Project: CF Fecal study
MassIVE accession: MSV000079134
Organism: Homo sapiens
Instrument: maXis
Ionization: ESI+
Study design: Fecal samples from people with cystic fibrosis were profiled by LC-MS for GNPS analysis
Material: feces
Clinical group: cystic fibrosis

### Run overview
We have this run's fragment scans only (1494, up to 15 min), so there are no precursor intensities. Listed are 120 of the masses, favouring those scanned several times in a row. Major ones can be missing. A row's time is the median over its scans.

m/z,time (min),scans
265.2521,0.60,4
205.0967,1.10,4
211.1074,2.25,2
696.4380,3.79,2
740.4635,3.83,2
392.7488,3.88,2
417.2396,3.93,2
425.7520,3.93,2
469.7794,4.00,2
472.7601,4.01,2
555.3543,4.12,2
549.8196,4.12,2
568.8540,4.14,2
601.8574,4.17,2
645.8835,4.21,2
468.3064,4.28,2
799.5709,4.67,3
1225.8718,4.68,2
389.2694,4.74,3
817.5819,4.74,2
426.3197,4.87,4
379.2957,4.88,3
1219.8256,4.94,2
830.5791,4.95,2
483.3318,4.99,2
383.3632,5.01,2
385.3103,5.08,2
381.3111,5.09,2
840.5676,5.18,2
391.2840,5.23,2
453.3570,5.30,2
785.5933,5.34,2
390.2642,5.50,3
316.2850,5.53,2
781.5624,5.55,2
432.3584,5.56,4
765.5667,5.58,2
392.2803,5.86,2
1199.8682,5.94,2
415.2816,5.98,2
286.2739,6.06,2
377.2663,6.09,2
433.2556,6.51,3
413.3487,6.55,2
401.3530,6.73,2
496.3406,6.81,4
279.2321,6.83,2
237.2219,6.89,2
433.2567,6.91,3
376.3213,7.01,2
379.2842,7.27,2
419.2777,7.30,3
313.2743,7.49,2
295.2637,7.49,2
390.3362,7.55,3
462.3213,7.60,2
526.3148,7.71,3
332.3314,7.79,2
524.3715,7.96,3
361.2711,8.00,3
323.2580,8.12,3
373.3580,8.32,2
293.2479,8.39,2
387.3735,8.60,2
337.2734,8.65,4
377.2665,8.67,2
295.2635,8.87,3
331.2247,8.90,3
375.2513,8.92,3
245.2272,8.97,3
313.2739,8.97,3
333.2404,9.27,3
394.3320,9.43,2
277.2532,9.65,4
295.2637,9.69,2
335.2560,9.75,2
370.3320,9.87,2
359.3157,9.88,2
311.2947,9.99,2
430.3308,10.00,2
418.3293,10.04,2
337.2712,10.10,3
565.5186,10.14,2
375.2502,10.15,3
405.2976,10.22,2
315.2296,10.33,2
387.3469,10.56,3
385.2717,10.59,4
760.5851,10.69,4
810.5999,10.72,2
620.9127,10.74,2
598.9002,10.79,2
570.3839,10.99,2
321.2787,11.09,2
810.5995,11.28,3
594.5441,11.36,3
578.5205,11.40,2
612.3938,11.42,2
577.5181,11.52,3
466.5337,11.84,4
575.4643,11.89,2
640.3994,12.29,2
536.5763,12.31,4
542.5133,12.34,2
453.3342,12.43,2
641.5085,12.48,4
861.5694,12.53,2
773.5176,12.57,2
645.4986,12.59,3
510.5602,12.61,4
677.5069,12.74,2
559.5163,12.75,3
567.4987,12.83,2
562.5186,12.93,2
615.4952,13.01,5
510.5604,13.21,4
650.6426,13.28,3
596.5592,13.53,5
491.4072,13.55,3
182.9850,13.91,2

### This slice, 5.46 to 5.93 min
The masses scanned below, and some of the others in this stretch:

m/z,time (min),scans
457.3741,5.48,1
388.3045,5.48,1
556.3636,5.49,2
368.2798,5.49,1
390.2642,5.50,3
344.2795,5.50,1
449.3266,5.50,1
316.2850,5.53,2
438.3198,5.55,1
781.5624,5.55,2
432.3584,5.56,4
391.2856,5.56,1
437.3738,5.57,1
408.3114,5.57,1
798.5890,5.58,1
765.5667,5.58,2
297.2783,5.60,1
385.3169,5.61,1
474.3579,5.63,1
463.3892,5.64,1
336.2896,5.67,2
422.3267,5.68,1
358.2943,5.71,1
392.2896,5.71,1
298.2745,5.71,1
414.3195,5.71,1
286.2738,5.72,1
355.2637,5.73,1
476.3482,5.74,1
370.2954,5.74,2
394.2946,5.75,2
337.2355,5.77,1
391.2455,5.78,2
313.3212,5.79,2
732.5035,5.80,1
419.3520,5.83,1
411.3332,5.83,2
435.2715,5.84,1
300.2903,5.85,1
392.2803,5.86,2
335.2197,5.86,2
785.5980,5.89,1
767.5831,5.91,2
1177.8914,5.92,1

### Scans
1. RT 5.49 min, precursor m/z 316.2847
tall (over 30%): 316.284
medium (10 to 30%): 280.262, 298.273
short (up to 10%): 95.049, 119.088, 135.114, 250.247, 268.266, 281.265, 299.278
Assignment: Precursor loses H2O to 298.273, 2 H2O to 280.262. C18H38NO3+; most likely C18H37NO3 as [M+H]+. No structure assigned.
Structure candidates for C18H37NO3 [M+H]+, most likely first: Prosopine, CC(O)CCCCCCCCCCC1CCC(O)C(CO)N1: 0.29; not listed: 0.71

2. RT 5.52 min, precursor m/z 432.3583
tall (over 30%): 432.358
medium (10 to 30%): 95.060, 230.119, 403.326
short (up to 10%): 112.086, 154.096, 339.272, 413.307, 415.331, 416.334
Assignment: Precursor loses NH3 to 415.331. Fragments with one fitting formula: 95.060 C5H7N2+. No formula scored well. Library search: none.

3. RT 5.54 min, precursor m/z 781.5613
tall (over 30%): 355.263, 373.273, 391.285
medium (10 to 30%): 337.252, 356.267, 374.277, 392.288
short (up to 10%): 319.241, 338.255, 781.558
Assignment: Composition C48H77O8+; not identified further. Likely class: Steroids and steroid derivatives.

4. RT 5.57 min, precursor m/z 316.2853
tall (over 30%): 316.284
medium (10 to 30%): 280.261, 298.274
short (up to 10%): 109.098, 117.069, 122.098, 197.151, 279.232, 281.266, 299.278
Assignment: Precursor loses H2O to 298.274. C18H38NO3+; most likely C18H37NO3 as [M+H]+. No structure assigned. This scan alone may not settle the call.

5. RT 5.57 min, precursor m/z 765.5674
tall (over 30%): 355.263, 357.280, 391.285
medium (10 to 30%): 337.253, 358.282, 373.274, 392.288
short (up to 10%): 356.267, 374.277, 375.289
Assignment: Ion formula probably C48H77O7+.

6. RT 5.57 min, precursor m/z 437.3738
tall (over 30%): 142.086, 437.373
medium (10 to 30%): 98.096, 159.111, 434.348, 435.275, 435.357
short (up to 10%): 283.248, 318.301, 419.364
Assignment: Precursor loses H2O to 419.364. Fragments with one fitting formula: 98.096 C6H12N+. No formula scored well. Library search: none.

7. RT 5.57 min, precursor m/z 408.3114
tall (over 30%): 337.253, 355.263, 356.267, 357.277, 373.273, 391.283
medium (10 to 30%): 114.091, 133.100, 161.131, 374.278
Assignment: Precursor loses NH3 to 391.283, H2O + NH3 to 373.273. Peaks explained: 391.283 C24H39O4+, 373.273 C24H37O3+, 355.263 C24H35O2+, 337.253 C24H33O+, 161.131 C12H17+. [M+NH4]+ of C24H38O4; probably 3a,7k-chenodeoxy-cholic-acid, CC(CCC(=O)O)C1CCC2C3C(=O)CC4CC(O)CCC4(C)C3CCC12C or a near isomer. Likely class: Steroids and steroid derivatives.
Structure candidates for C24H38O4 [M+NH4]+, most likely first: 3a,7k-chenodeoxy-cholic-acid, CC(CCC(=O)O)C1CCC2C3C(=O)CC4CC(O)CCC4(C)C3CCC12C: 0.46; CC(CCC(=O)O)C1CCC2C3CC(=O)C4CC(O)CCC4(C)C3CCC12C: 0.16; 3beta-Hydroxy-11-oxo-5beta-cholan-24-oic Acid, CC(CCC(=O)O)C1CCC2C3CCC4CC(O)CCC4(C)C3C(=O)CC12C: 0.15; 12alpha-hydroxy-3-oxo-5beta-cholan-24-oate, CC(CCC(=O)O)C1CCC2C3CCC4CC(=O)CCC4(C)C3CC(O)C12C: 0.08; not listed: 0.15

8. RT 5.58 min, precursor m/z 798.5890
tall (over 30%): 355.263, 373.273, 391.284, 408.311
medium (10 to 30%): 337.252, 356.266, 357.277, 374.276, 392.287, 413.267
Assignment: Elutes with scan 7, and the two masses fit one molecule, C24H38O4, as [M+NH4]+ there and [2M+NH4]+ here. Going by this scan only: [2M+NH4]+ of C24H38O4; probably 7alpha-hydroxy-3-oxo-5beta-cholan-24-oate, CC(CCC(=O)O)C1CCC2C3C(O)CC4CC(=O)CCC4(C)C3CCC12C or a near isomer. This ion alone may not settle the call.

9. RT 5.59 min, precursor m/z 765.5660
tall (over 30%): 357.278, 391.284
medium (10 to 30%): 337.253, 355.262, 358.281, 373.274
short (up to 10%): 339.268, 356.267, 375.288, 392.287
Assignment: Fragments: 391.284 C24H39O4+, 357.278 C24H37O2+, 355.262 C24H35O2+. Ion formula probably C48H77O7+.

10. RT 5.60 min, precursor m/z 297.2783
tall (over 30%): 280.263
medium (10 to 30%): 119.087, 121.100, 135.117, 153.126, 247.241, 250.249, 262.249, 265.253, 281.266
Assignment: Precursor loses CH4O to 265.253. Ion formula probably C19H37O2+. May be an in-source fragment. Much of the strong signal is not assigned to this ion.

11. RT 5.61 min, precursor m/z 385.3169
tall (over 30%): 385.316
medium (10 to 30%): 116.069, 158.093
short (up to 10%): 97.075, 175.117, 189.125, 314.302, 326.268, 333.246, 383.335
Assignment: [M+H]+ of C20H40N4O3; a weak lead is C14:0 N-Acyl Arginine, CCCCCCCCCCCCCC(=O)NC(CCCN=C(N)N)C(=O)O or something close to it. Likely class: Carboxylic acids and derivatives.
Structure candidates for C20H40N4O3 [M+H]+, most likely first: C14:0 N-Acyl Arginine, CCCCCCCCCCCCCC(=O)NC(CCCN=C(N)N)C(=O)O: 0.11; not listed: 0.89

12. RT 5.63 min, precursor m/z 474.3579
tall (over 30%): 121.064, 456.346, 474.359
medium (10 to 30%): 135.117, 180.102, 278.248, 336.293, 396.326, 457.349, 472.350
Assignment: Composition C29H48NO4+; not identified further.

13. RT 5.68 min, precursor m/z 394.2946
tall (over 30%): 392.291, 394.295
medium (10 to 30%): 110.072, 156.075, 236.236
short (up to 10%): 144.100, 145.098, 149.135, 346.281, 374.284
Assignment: Ion formula probably C23H40NO4+. This scan alone may not settle the call.

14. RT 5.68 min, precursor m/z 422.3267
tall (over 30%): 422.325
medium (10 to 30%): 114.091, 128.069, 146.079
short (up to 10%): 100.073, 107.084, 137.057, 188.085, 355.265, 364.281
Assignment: Ion formula probably C25H44NO4+. This scan alone may not settle the call.

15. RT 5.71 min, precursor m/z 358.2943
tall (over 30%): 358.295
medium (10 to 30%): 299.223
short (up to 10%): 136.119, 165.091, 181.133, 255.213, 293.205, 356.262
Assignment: Composition C20H40NO4+; not identified further. This scan alone may not settle the call.

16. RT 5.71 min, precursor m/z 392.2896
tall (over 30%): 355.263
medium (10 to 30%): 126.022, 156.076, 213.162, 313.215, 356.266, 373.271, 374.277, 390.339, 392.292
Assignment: Formula candidates: C22H38N3O3+, score 0.81. Top candidate: [M+H]+ of C22H37N3O3. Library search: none.

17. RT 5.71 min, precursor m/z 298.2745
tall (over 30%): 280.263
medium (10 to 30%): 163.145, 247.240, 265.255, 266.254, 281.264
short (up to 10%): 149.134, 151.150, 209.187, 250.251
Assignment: Precursor loses H2O to 280.263. C18H36NO2+; most likely C18H35NO2 as [M+H]+. No structure assigned.

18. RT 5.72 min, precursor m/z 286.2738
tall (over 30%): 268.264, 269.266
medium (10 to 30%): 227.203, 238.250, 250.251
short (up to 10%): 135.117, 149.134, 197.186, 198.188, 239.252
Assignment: Ion formula probably C17H36NO2+. This ion alone may not settle the call.

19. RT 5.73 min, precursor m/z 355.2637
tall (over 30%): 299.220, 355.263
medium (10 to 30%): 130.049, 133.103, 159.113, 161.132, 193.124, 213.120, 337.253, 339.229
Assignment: Precursor loses H2O to 337.253. Ion formula probably C24H35O2+.

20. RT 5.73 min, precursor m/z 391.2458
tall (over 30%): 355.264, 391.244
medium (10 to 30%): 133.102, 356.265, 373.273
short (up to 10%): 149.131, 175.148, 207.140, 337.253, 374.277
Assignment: Ion formula probably C21H36NaO5+.

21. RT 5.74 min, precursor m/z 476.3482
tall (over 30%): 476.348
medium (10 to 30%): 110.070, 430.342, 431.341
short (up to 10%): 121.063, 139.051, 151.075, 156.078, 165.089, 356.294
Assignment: Precursor loses CH2O2 to 430.342. Ion formula probably C27H46N3O4+.

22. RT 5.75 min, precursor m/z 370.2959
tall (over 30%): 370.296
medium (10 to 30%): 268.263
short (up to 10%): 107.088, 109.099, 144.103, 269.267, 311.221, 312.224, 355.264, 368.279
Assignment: Precursor loses C3H9N to 311.221. A weak lead: CAR 14:1, C21H40NO4, [M]+.

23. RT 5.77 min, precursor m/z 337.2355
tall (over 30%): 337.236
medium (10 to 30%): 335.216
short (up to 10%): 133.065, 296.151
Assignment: Ion formula probably C18H34NaO4+. This scan alone may not settle the call.

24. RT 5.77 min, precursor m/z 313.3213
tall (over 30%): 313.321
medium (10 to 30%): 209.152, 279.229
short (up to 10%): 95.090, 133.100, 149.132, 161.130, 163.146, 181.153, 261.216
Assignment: Ion formula probably C19H41N2O+. This scan alone may not settle the call.

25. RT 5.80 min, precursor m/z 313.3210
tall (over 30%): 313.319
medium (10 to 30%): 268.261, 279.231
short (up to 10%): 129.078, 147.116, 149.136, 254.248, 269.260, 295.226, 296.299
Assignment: Precursor loses C3H9N to 254.248. Composition C19H41N2O+; not identified further. This scan alone may not settle the call.

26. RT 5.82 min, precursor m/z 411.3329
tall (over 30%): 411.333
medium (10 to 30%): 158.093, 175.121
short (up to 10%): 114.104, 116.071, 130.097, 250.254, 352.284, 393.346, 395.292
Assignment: C22H43N4O3+; most likely C22H42N4O3 as [M+H]+. No structure assigned. Likely class: Carboxylic acids and derivatives.

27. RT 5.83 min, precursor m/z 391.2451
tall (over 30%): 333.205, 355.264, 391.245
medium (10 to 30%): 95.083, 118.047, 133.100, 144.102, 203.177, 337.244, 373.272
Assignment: Ion formula probably C21H36NaO5+.

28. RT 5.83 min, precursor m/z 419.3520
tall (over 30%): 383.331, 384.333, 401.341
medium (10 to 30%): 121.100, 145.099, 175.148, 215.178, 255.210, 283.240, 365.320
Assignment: Assigned ions: 401.341 C27H45O2+, 383.331 C27H43O+. Composition C27H47O3+; not identified further. Likely class: Steroids and steroid derivatives.

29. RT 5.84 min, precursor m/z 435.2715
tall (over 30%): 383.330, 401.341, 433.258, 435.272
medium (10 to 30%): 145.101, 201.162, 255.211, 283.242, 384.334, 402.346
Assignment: Fragments with one fitting formula: 145.101 C11H13+. No formula scored well. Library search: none.

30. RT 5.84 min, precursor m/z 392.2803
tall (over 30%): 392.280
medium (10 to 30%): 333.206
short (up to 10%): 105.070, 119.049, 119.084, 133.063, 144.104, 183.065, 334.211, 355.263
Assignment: Precursor loses C3H9N to 333.206. Ion formula probably C23H38NO4+. This scan alone may not settle the call.

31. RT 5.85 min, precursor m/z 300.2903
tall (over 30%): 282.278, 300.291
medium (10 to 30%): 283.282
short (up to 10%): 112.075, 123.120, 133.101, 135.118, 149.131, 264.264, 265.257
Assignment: C18H38NO2+; most likely C18H37NO2 as [M+H]+. No structure assigned.

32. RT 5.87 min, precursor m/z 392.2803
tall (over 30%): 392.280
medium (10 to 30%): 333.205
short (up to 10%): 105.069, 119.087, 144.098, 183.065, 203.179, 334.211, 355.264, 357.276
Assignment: Precursor loses C3H9N to 333.205. Ion formula probably C23H38NO4+. This scan alone may not settle the call.

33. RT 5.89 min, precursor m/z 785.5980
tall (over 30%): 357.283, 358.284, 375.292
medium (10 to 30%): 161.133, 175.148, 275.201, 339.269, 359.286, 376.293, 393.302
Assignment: Composition C48H81O8+; not identified further.

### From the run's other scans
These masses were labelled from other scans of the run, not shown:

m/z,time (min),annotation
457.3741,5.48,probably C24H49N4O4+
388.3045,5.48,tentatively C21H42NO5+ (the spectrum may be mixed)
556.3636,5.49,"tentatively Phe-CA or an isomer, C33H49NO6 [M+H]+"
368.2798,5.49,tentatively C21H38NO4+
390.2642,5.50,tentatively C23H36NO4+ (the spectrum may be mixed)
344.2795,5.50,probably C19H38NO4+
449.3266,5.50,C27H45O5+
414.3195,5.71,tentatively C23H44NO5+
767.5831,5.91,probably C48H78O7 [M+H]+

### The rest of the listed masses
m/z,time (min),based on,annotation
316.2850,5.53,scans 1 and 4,probably C18H37NO3 [M+H]+
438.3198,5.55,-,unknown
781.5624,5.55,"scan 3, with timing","probably [2M+H]+ of the molecule that gives 408.3114 (likely 3a,7k-chenodeoxy-cholic-acid or an isomer)"
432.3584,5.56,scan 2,unknown
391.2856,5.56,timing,"probably [M+H]+ of the molecule that gives 408.3114 (likely 3a,7k-chenodeoxy-cholic-acid or an isomer)"
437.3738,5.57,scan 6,unknown
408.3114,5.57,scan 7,"likely 3a,7k-chenodeoxy-cholic-acid or an isomer, C24H38O4 [M+NH4]+"
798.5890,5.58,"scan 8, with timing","likely 7alpha-hydroxy-3-oxo-5beta-cholan-24-oate or an isomer, C24H38O4 [2M+NH4]+, though it may just be [2M+NH4]+ of the molecule that gives 408.3114 (likely 3a,7k-chenodeoxy-cholic-acid or an isomer)"
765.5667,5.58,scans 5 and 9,tentatively C48H77O7+
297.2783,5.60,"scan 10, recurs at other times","tentatively C19H37O2+ (the spectrum may be mixed) (perhaps background, or a peak's tail)"
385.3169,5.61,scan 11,"tentatively C14:0 N-Acyl Arginine or an isomer, C20H40N4O3 [M+H]+"
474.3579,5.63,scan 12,C29H48NO4+
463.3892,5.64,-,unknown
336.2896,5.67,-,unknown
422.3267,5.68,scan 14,tentatively C25H44NO4+
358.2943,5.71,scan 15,probably C20H40NO4+
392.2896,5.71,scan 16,unknown
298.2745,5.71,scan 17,probably C18H35NO2 [M+H]+
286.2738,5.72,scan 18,tentatively C17H36NO2+
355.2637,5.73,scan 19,tentatively C24H35O2+
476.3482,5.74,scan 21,tentatively C27H46N3O4+
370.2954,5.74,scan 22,"tentatively CAR 14:1, C21H40NO4 [M]+"
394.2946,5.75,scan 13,tentatively C23H40NO4+
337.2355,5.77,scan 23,tentatively C18H34NaO4+
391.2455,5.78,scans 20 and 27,tentatively C21H36NaO5+
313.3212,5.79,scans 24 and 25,tentatively C19H41N2O+
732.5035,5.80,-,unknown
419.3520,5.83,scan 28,C27H47O3+
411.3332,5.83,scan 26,probably C22H42N4O3 [M+H]+
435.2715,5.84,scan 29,unknown
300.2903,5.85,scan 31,probably C18H37NO2 [M+H]+
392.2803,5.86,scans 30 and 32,tentatively C23H38NO4+
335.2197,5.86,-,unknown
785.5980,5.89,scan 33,probably C48H81O8+
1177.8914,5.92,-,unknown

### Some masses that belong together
- At 5.57 min, 3 masses probably come from one molecule, likely 3a,7k-chenodeoxy-cholic-acid or an isomer (C24H38O4): 408.3114 [M+NH4]+, 391.2856 [M+H]+ and 781.5624 [2M+H]+.